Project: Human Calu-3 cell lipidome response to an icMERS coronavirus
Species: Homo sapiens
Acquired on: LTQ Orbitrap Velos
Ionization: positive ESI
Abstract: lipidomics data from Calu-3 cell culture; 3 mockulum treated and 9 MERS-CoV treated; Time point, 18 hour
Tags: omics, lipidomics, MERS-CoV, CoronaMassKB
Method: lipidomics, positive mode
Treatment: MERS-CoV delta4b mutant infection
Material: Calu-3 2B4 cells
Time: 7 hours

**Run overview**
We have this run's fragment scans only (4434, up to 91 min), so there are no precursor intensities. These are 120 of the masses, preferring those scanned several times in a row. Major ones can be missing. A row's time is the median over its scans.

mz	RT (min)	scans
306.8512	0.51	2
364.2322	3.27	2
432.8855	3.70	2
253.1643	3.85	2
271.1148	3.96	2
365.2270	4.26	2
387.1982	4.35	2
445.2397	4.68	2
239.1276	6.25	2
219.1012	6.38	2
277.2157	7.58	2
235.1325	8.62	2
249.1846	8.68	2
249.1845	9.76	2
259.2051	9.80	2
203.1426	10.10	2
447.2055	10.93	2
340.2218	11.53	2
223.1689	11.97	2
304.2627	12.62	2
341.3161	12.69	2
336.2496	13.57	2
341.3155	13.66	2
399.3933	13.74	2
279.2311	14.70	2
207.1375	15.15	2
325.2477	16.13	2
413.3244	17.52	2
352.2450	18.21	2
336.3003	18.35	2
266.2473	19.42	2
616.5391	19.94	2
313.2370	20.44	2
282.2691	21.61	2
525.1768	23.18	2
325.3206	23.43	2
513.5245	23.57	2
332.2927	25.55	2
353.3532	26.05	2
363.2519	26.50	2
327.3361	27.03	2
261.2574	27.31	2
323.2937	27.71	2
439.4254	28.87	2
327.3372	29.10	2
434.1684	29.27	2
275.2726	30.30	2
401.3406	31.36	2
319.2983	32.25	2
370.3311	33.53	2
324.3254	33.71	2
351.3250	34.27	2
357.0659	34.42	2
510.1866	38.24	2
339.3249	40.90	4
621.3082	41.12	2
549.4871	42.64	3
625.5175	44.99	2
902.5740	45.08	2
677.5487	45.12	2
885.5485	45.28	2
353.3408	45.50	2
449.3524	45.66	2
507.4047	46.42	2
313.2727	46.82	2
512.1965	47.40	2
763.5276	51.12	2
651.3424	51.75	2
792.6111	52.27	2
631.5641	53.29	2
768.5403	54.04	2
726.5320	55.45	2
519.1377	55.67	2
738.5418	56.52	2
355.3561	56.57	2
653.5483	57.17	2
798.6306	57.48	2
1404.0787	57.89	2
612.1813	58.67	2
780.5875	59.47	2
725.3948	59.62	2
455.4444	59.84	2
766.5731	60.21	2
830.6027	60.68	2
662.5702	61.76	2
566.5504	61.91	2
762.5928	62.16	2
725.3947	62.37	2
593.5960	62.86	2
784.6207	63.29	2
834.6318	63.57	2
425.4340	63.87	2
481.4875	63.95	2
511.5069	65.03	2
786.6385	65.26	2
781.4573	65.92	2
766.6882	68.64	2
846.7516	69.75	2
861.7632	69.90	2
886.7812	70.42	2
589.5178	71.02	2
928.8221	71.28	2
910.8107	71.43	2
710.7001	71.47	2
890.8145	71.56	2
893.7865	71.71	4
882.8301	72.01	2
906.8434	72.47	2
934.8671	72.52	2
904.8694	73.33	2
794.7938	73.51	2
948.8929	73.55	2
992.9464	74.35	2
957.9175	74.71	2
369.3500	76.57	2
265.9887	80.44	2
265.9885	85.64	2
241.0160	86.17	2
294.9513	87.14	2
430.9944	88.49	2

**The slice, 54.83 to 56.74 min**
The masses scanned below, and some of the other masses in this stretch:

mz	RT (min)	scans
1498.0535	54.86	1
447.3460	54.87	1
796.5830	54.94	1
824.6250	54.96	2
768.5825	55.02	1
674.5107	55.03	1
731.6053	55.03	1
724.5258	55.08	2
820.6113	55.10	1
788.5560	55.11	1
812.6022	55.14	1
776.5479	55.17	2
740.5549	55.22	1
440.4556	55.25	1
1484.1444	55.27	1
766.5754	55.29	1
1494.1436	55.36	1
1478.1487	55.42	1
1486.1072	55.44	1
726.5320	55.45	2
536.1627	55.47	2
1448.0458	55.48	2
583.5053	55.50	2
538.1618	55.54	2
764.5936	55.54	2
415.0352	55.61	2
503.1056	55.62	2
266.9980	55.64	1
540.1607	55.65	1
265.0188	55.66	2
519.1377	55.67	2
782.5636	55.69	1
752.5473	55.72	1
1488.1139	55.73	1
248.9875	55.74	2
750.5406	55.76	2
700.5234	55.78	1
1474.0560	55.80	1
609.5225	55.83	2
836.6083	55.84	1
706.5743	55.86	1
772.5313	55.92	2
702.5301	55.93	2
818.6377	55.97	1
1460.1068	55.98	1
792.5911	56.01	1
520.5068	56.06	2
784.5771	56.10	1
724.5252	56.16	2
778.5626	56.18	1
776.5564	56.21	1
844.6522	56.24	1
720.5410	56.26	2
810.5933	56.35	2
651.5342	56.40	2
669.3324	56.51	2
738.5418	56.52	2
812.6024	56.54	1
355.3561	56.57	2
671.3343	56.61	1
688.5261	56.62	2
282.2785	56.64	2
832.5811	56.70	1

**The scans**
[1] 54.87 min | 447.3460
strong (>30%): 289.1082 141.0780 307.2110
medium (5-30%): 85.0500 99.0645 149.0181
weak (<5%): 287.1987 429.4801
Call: Tentative composition C28H47O4+. This scan alone may not settle the call. Much of the strong signal is not assigned to this ion.

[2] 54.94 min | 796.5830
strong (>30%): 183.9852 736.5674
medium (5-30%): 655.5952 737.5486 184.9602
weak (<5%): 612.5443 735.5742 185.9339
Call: Tentative composition C45H83NO8P+. This scan alone may not settle the call. Much of the strong signal is not assigned to this ion.

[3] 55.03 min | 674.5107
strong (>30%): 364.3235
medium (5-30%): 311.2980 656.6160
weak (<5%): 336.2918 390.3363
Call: Tentative composition C37H73NO7P+. Confidence 0.57.

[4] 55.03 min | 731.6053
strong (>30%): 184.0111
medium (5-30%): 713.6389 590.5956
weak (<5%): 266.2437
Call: Composition C41H84N2O6P+; not identified further.

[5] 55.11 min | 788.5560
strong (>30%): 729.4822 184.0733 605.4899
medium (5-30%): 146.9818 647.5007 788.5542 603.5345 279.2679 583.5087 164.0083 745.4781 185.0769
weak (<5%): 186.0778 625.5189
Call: Likely the lipid PC O-36:5 (C44H80NO7P, [M+Na]+). Confidence 0.89.
Peak assignments: 788.5542 precursor | 729.4822 C41H71NaO7P+ (loss of C3H9N) | 603.5345 C39H71O4+ (loss of C5H9NNaO3P) | 583.5087 C39H67O3+ | 279.2679 C19H35O+ | 164.0083 C2H8NNaO4P+ | 146.9818 C2H5NaO4P+

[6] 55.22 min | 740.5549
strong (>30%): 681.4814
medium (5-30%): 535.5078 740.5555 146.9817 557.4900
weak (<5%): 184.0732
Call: A weak lead: PC O-32:1, C40H80NO7P, [M+Na]+. Confidence 0.55.
Peak assignments: 740.5555 precursor | 681.4814 C37H71NaO7P+ (loss of C3H9N) | 535.5078 C35H67O3+ | 146.9817 C2H5NaO4P+

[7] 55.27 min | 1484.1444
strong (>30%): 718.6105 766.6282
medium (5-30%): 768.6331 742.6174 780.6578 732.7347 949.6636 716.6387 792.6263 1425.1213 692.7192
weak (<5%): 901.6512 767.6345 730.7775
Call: Tentative composition C84H161N2O14P2+. This ion alone may not settle the call. Much of the strong signal is not assigned to this ion.

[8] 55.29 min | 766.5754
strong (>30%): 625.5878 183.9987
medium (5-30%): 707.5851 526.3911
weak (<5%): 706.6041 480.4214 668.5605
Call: Tentative composition C44H81NO7P+. This scan alone may not settle the call.

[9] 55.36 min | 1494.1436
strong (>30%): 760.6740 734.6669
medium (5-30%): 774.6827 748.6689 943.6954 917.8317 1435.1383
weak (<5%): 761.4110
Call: Tentative composition C80H164N2NaO16P2+. This ion alone may not settle the call. Much of the strong signal is not assigned to this ion.

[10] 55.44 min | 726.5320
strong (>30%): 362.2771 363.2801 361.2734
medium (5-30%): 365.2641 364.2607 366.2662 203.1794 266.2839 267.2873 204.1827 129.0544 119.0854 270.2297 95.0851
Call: Tentative composition C41H75NO7P+. The selected precursor is its M+2 isotope peak. Confidence 0.80.

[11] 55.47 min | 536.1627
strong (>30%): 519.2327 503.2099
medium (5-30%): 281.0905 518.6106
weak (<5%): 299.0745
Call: Reads as siloxane background ion. This scan alone may not settle the call. Confidence 0.93.

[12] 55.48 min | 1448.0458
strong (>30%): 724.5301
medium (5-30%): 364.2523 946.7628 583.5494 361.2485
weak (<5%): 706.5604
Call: Tentative composition C82H149N2O14P2+. This ion alone may not settle the call. Much of the strong signal is not assigned to this ion.

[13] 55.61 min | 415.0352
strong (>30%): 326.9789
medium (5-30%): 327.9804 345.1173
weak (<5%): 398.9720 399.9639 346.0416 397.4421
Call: Reads as inorganic or metal-containing ion. This scan alone may not settle the call. Confidence 0.78.

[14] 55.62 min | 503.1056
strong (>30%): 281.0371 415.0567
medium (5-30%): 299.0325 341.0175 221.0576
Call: Reads as siloxane background ion. This scan alone may not settle the call. Confidence 0.93.

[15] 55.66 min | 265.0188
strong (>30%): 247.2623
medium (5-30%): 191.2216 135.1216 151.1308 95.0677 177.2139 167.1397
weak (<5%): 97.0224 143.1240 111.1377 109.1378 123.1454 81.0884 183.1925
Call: Reads as inorganic or metal-containing ion. This scan alone may not settle the call. Confidence 0.78.

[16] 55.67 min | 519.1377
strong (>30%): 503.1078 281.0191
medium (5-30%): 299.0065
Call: Reads as siloxane background ion. This scan alone may not settle the call. Confidence 0.93.

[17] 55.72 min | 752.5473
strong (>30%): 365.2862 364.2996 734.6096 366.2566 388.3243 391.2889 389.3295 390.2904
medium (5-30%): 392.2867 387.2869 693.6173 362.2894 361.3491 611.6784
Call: Tentative composition C43H77NO7P+. The selected precursor is its M+2 isotope peak.

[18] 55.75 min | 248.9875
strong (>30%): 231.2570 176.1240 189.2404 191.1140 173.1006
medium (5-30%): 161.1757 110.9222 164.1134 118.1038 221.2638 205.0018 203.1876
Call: Reads as inorganic or metal-containing ion. This scan alone may not settle the call. Confidence 0.78.

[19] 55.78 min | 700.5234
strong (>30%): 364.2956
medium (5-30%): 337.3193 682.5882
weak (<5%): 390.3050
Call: Composition C39H75NO7P+; not identified further. This scan alone may not settle the call. Confidence 0.90.
Peak assignments: 364.2956 C19H43NO3P+

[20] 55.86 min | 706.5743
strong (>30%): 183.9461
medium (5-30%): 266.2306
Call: Tentative composition C39H81NO7P+. This scan alone may not settle the call. Much of the strong signal is not assigned to this ion.

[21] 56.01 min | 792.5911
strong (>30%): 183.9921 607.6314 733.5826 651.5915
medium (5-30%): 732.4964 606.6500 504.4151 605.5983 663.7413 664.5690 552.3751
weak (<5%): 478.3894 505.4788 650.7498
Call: Tentative composition C46H83NO7P+. This scan alone may not settle the call.

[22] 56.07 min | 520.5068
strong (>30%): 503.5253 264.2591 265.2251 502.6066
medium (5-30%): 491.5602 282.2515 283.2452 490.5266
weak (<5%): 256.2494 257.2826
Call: Tentative composition C34H66NO2+. This scan alone may not settle the call. Much of the strong signal is not assigned to this ion.

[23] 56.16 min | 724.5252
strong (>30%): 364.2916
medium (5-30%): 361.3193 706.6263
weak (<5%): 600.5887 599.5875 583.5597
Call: Tentative composition C41H75NO7P+. This scan alone may not settle the call.

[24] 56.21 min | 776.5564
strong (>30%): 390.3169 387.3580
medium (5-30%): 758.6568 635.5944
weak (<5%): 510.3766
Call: Tentative composition C45H79NO7P+. This scan alone may not settle the call.

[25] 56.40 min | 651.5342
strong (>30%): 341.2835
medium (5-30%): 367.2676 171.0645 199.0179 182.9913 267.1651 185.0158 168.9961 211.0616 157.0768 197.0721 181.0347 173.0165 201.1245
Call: Likely formula C43H72O5 ([M+H-H2O]+, ion C43H71O4+). This scan alone may not settle the call. Confidence 0.88.
Peak assignments: 341.2835 C24H37O+ | 171.0645 C8H11O4+

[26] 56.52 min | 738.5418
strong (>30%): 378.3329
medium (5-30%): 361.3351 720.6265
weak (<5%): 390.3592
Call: Composition C42H77NO7P+; not identified further. This scan alone may not settle the call.

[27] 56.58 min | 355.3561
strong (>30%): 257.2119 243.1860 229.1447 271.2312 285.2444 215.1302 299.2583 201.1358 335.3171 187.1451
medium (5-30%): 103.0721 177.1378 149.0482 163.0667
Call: Composition C23H47O2+; not identified further. This scan alone may not settle the call. Much of the strong signal is not assigned to this ion.

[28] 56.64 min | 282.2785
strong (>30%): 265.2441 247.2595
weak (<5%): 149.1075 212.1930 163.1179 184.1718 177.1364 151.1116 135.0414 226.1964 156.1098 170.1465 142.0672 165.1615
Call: Tentative composition C18H36NO+. Much of the strong signal is not assigned to this ion.

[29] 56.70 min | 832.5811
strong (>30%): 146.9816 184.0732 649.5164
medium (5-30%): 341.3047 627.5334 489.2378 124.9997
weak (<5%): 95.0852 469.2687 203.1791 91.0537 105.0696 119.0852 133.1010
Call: Likely formula C46H84NO8P ([M+Na]+, ion C46H84NNaO8P+). Confidence 0.73.
Peak assignments: 489.2378 C25H39NaO6P+ | 341.3047 C21H41O3+ | 146.9816 C2H5NaO4P+ | 95.0852 C7H11+

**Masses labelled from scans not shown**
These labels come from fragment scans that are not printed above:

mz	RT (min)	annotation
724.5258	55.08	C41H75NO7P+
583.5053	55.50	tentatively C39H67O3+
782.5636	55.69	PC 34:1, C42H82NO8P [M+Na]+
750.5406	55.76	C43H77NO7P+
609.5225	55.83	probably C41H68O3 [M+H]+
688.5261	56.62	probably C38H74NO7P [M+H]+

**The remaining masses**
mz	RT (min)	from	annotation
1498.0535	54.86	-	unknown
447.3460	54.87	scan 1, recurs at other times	tentatively C28H47O4+ (the spectrum may be mixed) (perhaps background, or a peak's tail)
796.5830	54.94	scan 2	tentatively C45H83NO8P+ (the spectrum may be mixed)
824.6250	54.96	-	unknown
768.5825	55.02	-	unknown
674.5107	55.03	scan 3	tentatively C37H73NO7P+
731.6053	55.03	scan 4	probably C41H84N2O6P+
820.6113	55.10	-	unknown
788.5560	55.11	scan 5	likely PC O-36:5, C44H80NO7P [M+Na]+
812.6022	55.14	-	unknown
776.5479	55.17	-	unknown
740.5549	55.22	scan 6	tentatively PC O-32:1, C40H80NO7P [M+Na]+
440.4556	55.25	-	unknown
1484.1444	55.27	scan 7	tentatively C84H161N2O14P2+ (the spectrum may be mixed)
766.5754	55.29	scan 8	tentatively C44H81NO7P+
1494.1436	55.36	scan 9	tentatively C80H164N2NaO16P2+ (the spectrum may be mixed)
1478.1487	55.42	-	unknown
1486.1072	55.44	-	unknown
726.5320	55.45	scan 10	perhaps an isotope peak of C41H75NO7P+
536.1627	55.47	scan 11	probably a siloxane background ion
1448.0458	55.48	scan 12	tentatively C82H149N2O14P2+ (the spectrum may be mixed)
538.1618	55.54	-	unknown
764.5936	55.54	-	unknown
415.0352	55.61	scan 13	probably an inorganic or metal-containing ion
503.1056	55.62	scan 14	probably a siloxane background ion
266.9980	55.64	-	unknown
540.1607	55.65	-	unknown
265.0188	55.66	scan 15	probably an inorganic or metal-containing ion
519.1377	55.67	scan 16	probably a siloxane background ion
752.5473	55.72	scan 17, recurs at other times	perhaps an isotope peak of C43H77NO7P+ (perhaps background, or a peak's tail)
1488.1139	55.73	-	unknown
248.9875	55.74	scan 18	probably an inorganic or metal-containing ion
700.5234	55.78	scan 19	probably C39H75NO7P+
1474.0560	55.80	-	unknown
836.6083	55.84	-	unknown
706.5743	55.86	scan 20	tentatively C39H81NO7P+ (the spectrum may be mixed)
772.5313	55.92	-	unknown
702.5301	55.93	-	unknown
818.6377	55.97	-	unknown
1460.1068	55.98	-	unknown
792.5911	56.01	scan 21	tentatively C46H83NO7P+
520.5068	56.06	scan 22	tentatively C34H66NO2+ (the spectrum may be mixed)
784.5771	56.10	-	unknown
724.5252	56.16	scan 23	tentatively C41H75NO7P+
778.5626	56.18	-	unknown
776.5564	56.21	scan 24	tentatively C45H79NO7P+
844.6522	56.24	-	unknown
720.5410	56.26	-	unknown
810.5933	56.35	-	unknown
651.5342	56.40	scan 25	probably C43H72O5 [M+H-H2O]+
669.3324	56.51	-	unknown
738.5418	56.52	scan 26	probably C42H77NO7P+
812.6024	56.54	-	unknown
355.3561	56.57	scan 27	probably C23H47O2+ (the spectrum may be mixed)
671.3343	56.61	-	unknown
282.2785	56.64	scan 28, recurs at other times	tentatively C18H36NO+ (the spectrum may be mixed) (perhaps background, or a peak's tail)
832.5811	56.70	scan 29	probably C46H84NO8P [M+Na]+